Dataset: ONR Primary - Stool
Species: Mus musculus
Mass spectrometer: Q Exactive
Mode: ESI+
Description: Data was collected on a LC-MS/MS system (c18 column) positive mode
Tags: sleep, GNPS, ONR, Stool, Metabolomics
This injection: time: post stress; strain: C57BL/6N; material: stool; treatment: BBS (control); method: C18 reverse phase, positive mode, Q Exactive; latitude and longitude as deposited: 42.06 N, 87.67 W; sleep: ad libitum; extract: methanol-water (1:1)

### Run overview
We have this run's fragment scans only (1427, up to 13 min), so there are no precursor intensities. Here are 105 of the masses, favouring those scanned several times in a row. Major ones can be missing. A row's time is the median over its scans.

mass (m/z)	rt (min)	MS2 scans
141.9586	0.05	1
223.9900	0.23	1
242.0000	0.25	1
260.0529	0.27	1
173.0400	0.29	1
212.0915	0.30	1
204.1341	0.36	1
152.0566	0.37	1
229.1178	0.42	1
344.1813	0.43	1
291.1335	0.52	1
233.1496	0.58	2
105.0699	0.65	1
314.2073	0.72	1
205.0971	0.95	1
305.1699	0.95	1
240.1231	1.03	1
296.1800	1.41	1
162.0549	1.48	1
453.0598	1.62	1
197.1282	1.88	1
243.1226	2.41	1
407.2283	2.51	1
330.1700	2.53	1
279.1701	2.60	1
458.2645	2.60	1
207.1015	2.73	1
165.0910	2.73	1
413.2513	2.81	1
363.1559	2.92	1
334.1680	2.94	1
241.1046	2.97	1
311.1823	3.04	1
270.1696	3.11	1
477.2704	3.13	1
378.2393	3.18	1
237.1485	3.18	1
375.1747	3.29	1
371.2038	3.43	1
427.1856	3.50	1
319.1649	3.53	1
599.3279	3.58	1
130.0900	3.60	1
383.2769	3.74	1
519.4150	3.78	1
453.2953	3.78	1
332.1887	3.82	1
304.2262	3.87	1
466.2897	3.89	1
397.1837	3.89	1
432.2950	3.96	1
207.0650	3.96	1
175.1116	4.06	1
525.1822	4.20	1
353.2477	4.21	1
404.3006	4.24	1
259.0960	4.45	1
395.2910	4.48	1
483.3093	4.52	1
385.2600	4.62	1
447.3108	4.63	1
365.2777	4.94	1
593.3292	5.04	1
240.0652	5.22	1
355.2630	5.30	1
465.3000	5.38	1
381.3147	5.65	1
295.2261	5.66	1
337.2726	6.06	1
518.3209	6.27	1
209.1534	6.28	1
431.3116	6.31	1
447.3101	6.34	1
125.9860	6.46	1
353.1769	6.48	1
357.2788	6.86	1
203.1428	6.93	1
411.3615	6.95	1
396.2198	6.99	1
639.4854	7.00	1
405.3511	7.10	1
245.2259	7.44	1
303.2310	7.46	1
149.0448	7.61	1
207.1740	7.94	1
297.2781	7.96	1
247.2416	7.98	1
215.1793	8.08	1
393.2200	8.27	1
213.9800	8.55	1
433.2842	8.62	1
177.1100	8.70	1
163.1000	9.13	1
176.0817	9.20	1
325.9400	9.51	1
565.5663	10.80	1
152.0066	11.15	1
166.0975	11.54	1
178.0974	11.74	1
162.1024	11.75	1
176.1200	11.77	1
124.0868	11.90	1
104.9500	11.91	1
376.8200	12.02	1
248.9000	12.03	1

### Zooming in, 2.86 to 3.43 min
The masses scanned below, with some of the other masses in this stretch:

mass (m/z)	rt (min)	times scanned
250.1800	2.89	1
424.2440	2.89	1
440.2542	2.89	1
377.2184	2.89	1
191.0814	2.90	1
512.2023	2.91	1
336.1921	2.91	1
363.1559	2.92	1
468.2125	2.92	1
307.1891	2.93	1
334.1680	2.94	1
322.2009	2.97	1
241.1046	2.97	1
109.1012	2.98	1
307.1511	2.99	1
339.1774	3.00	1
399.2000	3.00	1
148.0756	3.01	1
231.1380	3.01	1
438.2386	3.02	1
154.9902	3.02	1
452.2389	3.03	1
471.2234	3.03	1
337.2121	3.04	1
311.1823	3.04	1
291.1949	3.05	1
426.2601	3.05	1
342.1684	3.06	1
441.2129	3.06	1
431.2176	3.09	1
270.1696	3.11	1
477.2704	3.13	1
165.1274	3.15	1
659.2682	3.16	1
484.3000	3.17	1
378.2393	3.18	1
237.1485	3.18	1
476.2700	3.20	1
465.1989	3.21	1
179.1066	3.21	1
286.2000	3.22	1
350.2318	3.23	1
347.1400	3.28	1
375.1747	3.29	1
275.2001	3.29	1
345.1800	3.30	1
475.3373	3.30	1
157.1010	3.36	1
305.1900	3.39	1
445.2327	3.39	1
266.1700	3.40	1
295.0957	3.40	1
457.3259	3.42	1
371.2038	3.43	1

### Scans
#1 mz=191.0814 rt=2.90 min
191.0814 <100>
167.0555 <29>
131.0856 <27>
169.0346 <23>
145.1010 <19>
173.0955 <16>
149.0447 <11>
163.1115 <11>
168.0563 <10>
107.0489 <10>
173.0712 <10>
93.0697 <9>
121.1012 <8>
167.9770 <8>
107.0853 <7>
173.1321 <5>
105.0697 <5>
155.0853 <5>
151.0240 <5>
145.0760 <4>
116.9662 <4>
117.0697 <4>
C10H11N2O2+; most likely C10H10N2O2 as [M+H]+. No structure assigned.

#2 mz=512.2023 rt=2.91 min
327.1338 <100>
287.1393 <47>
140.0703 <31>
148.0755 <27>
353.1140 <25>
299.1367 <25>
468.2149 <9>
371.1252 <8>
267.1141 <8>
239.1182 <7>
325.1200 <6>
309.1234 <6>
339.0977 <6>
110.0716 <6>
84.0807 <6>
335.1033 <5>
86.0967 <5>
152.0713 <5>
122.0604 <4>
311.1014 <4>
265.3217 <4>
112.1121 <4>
Ion formula probably C26H30N3O8+.
Peak assignments:
- 84.0807: C5H10N+
- 86.0967: C5H12N+
- 110.0716: C5H8N3+
- 112.1121: C7H14N+
- 122.0604: C7H8NO+
- 140.0703: C7H10NO2+
- 148.0755: C9H10NO+
- 152.0713: C8H10NO2+
- 239.1182: C15H15N2O+
- 287.1393: C16H19N2O3+
- 299.1367: C14H21NO6+•
- 309.1234: C18H17N2O3+
- 311.1014: C17H15N2O4+
- 327.1338: C18H19N2O4+
- 335.1033: C19H15N2O4+
- 339.0977: C18H15N2O5+
- 353.1140: C19H17N2O5+
- 371.1252: C19H19N2O6+

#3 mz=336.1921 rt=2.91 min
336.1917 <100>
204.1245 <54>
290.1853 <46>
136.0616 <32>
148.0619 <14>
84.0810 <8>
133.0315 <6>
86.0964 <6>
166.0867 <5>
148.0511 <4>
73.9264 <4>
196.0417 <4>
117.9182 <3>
Fragments with one fitting formula: 166.0867 C9H12NO2+, 136.0616 C5H6N5+, 86.0964 C5H12N+, 84.0810 C5H10N+. Possible markers: 136.0616 (protonated adenine).

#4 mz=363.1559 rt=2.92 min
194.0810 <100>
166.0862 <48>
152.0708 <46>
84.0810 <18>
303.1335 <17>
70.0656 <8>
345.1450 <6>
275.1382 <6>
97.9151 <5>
C18H23N2O6+; most likely C18H22N2O6 as [M+H]+. No structure assigned. A better scan would help confirm this.
Peak assignments:
- 70.0656: C4H8N+
- 84.0810: C5H10N+
- 152.0708: C8H10NO2+
- 166.0862: C9H12NO2+
- 194.0810: C10H12NO3+
- 275.1382: C15H19N2O3+ (loss of C3H4O3)
- 303.1335: C16H19N2O4+ (loss of C2H4O2)
- 345.1450: C18H21N2O5+ (loss of H2O)

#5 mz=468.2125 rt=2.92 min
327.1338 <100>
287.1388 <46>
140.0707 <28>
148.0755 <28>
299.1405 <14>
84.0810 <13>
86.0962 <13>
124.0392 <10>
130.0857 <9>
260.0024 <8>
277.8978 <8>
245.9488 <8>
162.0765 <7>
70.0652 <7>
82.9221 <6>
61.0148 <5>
Candidate ion formulas, none certain: C25H30N3O6+, score 0.79. The first would be C25H29N3O6 as [M+H]+. Assuming C25H30N3O6+: fragment formulas: 327.1338 C18H19N2O4+, 287.1388 C16H19N2O3+, 162.0765 C6H12NO4+, 148.0755 C9H10NO+, 140.0707 C7H10NO2+, 130.0857 C6H12NO2+, 124.0392 C6H6NO2+, 86.0962 C5H12N+, 84.0810 C5H10N+, 70.0652 C4H8N+.

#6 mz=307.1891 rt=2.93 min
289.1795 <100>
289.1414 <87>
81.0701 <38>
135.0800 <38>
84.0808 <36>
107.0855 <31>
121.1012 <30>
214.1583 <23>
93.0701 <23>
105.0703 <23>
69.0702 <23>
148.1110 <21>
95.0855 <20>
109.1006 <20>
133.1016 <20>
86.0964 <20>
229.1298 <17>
Losses from the precursor: H2O to 289.1795. Fragments with one fitting formula: 133.1016 C10H13+, 121.1012 C9H13+, 109.1006 C8H13+, 107.0855 C8H11+, 105.0703 C8H9+, 95.0855 C7H11+, 93.0701 C7H9+, 86.0964 C5H12N+, 84.0808 C5H10N+, 81.0701 C6H9+, 69.0702 C5H9+. Possible markers: 86.0964 (leucine or isoleucine immonium), 84.0808 (lysine or pipecolate immonium).

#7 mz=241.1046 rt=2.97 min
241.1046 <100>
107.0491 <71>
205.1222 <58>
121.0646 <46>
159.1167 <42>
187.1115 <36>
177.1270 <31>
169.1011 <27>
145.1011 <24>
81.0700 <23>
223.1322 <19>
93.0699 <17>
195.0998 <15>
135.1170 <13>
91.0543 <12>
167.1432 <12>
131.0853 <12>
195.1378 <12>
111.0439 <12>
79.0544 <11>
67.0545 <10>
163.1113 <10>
Ion formula probably C10H18NaO5+. Another ion of the same compound would help confirm this.

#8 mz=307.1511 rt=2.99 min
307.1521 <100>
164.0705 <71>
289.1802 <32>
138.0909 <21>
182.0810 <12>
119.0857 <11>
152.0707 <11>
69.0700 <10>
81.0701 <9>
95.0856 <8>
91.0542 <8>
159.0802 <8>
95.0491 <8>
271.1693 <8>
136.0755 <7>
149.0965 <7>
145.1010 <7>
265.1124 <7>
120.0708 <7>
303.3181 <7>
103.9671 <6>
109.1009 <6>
Ion formula probably C15H24NaO5+. A better scan would help confirm this.

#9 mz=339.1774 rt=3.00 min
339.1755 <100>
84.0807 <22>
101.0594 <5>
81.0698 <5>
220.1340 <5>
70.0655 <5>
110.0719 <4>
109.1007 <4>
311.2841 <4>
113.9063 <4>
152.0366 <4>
Fragments with one fitting formula: 109.1007 C8H13+, 84.0807 C5H10N+, 81.0698 C6H9+, 70.0655 C4H8N+. Possible markers: 84.0807 (lysine or pipecolate immonium), 70.0655 (proline immonium).

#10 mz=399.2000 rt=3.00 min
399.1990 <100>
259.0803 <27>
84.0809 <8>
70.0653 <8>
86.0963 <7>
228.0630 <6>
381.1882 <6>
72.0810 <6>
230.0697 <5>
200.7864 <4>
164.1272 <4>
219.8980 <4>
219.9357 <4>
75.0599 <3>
Fragments with one fitting formula: 86.0963 C5H12N+, 84.0809 C5H10N+, 72.0810 C4H10N+, 70.0653 C4H8N+. Possible markers: 86.0963 (leucine or isoleucine immonium), 84.0809 (lysine or pipecolate immonium), 70.0653 (proline immonium).

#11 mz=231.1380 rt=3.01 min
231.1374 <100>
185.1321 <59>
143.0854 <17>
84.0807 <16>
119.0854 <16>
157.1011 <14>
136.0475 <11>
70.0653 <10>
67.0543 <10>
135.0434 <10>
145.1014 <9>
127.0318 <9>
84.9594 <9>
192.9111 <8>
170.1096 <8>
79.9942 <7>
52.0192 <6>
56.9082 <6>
Losses from the precursor: CH2O2 to 185.1321. Fragments with one fitting formula: 157.1011 C12H13+, 145.1014 C11H13+, 143.0854 C11H11+, 119.0854 C9H11+, 84.0807 C5H10N+, 70.0653 C4H8N+, 67.0543 C5H7+. Possible markers: 84.0807 (lysine or pipecolate immonium), 70.0653 (proline immonium).

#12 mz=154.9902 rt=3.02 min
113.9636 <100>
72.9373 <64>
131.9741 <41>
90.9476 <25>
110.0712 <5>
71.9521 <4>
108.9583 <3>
Likely inorganic or metal-containing ion.

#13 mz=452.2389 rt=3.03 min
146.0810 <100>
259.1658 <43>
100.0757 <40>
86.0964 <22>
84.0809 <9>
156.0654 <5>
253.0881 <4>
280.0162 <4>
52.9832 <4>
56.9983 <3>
C22H34N3O7+; most likely C22H33N3O7 as [M+H]+. No structure assigned. Likely class: Carboxylic acids and derivatives.
Peak assignments:
- 84.0809: C5H10N+
- 86.0964: C5H12N+
- 100.0757: C5H10NO+
- 146.0810: C6H12NO3+
- 156.0654: C7H10NO3+
- 259.1658: C12H23N2O4+

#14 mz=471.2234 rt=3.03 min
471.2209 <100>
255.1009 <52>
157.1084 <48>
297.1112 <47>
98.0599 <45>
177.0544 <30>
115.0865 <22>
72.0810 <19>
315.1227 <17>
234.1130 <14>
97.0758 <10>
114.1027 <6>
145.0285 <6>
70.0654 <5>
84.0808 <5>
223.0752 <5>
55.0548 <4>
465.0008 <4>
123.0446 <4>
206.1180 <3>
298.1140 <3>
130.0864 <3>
Fragments with one fitting formula: 157.1084 C6H13N4O+, 130.0864 C6H12NO2+, 123.0446 C7H7O2+, 115.0865 C5H11N2O+, 98.0599 C5H8NO+, 97.0758 C5H9N2+, 84.0808 C5H10N+, 72.0810 C4H10N+, 70.0654 C4H8N+, 55.0548 C4H7+. Candidate ion formulas, none certain: C24H31N4O6+, score 0.15.

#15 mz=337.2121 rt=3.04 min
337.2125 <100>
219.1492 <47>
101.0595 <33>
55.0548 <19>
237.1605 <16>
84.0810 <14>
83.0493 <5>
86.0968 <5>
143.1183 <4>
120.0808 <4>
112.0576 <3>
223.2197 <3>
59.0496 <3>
Ion formula probably C18H29N2O4+. A better scan would help confirm this.
Peak assignments:
- 55.0548: C4H7+
- 59.0496: C3H7O+
- 83.0493: C5H7O+
- 84.0810: C5H10N+
- 86.0968: C5H12N+
- 101.0595: C5H9O2+
- 120.0808: C8H10N+
- 143.1183: C7H15N2O+
- 219.1492: C13H19N2O+
- 237.1605: C13H21N2O2+
- 337.2125: C18H29N2O4+ (precursor)

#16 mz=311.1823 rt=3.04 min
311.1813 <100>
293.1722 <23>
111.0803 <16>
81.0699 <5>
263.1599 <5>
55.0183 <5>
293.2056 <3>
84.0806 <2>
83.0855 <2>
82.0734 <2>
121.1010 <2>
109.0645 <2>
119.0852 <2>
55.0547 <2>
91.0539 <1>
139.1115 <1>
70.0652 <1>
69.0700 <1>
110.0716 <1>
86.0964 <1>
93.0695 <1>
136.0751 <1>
Losses from the precursor: H2O to 293.1722. Fragments with one fitting formula: 139.1115 C9H15O+, 121.1010 C9H13+, 119.0852 C9H11+, 111.0803 C7H11O+, 109.0645 C7H9O+, 93.0695 C7H9+, 91.0539 C7H7+, 86.0964 C5H12N+, 84.0806 C5H10N+, 83.0855 C6H11+, 81.0699 C6H9+, 70.0652 C4H8N+, 69.0700 C5H9+, 55.0547 C4H7+, 55.0183 C3H3O+.

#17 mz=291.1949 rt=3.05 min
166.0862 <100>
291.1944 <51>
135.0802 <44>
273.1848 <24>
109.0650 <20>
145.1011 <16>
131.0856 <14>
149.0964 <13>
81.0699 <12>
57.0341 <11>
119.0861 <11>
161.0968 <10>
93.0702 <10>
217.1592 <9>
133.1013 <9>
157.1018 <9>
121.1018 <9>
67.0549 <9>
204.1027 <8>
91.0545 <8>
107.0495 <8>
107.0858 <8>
The ion is C18H27O3+.
Peak assignments:
- 57.0341: C3H5O+
- 67.0549: C5H7+
- 81.0699: C6H9+
- 91.0545: C7H7+
- 93.0702: C7H9+
- 107.0495: C7H7O+
- 107.0858: C8H11+
- 109.0650: C7H9O+
- 119.0861: C9H11+
- 121.1018: C9H13+
- 131.0856: C10H11+
- 133.1013: C10H13+
- 135.0802: C9H11O+
- 145.1011: C11H13+
- 149.0964: C10H13O+
- 157.1018: C12H13+
- 161.0968: C11H13O+
- 217.1592: C15H21O+ (loss of C3H6O2)
- 273.1848: C18H25O2+ (loss of H2O)
- 291.1944: C18H27O3+ (precursor)

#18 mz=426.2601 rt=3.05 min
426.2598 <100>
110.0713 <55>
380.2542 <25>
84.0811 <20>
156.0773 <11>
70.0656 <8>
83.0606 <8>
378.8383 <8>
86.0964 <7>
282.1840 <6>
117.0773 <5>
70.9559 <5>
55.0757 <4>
Losses from the precursor: CH2O2 to 380.2542. Candidate ion formulas, none certain: C21H36N3O6+, score 0.53. The first would be C21H35N3O6 as [M+H]+. Assuming C21H36N3O6+: fragments: 380.2542 C20H34N3O4+, 282.1840 C19H24NO+, 156.0773 C6H10N3O2+, 110.0713 C5H8N3+, 86.0964 C5H12N+, 84.0811 C5H10N+, 83.0606 C4H7N2+, 70.0656 C4H8N+.

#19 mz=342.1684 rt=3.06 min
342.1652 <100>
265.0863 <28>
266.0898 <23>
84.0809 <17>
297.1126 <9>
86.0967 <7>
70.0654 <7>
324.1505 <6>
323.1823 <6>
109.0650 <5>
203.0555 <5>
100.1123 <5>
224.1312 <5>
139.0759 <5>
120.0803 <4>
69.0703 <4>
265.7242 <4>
Fragments with one fitting formula: 139.0759 C8H11O2+, 120.0803 C8H10N+, 109.0650 C7H9O+, 100.1123 C6H14N+, 86.0967 C5H12N+, 84.0809 C5H10N+, 70.0654 C4H8N+, 69.0703 C5H9+. Possible markers: 120.0803 (phenylalanine immonium), 86.0967 (leucine or isoleucine immonium), 84.0809 (lysine or pipecolate immonium).

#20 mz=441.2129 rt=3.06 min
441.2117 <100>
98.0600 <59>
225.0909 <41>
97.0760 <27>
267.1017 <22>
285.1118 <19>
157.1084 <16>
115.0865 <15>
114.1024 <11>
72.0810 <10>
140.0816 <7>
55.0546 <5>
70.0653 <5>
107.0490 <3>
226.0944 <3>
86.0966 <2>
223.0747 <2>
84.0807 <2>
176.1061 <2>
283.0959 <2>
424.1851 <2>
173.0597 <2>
C23H29N4O5+; most likely C23H28N4O5 as [M+H]+. No structure assigned.
Structure candidates for C23H28N4O5 [M+H]+, most likely first:
- N=C(N)NCCCCNC(=O)C1c2cc(CCC(=O)O)ccc2OC1c1ccc(O)cc1 (in silico) (0.13)
- N=C(N)NCCCCNC(=O)C1C(c2ccc(O)cc2)C(C(=O)O)C1c1ccc(O)cc1 (in silico) (0.03)
- not listed (0.84)
Peak assignments:
- 55.0546: C4H7+
- 70.0653: C4H8N+
- 72.0810: C4H10N+
- 86.0966: C5H12N+
- 97.0760: C5H9N2+
- 98.0600: C5H8NO+
- 107.0490: C7H7O+
- 114.1024: C5H12N3+
- 115.0865: C5H11N2O+
- 140.0816: C6H10N3O+
- 157.1084: C6H13N4O+
- 225.0909: C15H13O2+
- 267.1017: C17H15O3+
- 285.1118: C17H17O4+
- 441.2117: C23H29N4O5+ (precursor)

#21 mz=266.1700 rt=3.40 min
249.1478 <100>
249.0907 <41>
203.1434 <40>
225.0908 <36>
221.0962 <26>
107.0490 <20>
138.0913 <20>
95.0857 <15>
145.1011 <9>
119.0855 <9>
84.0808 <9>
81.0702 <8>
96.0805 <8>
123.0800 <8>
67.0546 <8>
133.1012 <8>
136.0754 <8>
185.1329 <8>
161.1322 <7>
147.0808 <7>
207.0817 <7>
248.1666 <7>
Fragments with one fitting formula: 161.1322 C12H17+, 145.1011 C11H13+, 133.1012 C10H13+, 119.0855 C9H11+, 96.0805 C6H10N+, 95.0857 C7H11+, 84.0808 C5H10N+, 81.0702 C6H9+, 67.0546 C5H7+.

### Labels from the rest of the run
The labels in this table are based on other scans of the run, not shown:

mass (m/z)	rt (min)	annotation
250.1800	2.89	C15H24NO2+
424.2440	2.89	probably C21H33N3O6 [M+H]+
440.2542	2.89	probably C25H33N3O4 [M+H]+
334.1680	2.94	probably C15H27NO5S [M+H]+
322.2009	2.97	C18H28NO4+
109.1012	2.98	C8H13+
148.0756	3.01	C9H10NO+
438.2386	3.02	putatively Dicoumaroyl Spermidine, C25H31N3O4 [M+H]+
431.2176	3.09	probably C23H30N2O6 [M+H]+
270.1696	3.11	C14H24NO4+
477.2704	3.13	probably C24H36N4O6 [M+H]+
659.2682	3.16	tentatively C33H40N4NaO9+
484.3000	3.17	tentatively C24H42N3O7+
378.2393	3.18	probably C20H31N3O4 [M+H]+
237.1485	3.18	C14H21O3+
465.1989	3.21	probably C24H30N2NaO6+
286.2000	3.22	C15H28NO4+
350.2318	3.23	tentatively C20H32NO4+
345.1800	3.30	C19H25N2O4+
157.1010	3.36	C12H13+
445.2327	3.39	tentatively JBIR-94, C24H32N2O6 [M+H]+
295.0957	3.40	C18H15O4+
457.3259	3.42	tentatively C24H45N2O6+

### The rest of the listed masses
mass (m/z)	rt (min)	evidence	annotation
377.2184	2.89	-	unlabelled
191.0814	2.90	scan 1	probably C10H10N2O2 [M+H]+
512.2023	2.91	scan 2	tentatively C26H30N3O8+
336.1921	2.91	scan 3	unlabelled
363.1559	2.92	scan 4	probably C18H22N2O6 [M+H]+
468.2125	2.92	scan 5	unlabelled
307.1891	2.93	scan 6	unlabelled
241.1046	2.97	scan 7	tentatively C10H18NaO5+
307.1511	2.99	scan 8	tentatively C15H24NaO5+
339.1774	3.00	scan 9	unlabelled
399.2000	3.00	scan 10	unlabelled
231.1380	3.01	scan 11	unlabelled
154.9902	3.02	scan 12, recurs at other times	probably an inorganic or metal-containing ion (perhaps background, or a peak's tail)
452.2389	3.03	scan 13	probably C22H33N3O7 [M+H]+
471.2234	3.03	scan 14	unlabelled
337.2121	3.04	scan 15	tentatively C18H29N2O4+
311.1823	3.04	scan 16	unlabelled
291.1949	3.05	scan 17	C18H27O3+
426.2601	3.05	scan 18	unlabelled
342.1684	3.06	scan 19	unlabelled
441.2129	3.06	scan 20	probably C23H28N4O5 [M+H]+
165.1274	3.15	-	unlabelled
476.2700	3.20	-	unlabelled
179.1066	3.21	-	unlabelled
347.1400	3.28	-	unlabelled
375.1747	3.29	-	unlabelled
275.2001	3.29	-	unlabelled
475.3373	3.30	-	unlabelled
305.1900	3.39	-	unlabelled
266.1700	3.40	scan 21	unlabelled
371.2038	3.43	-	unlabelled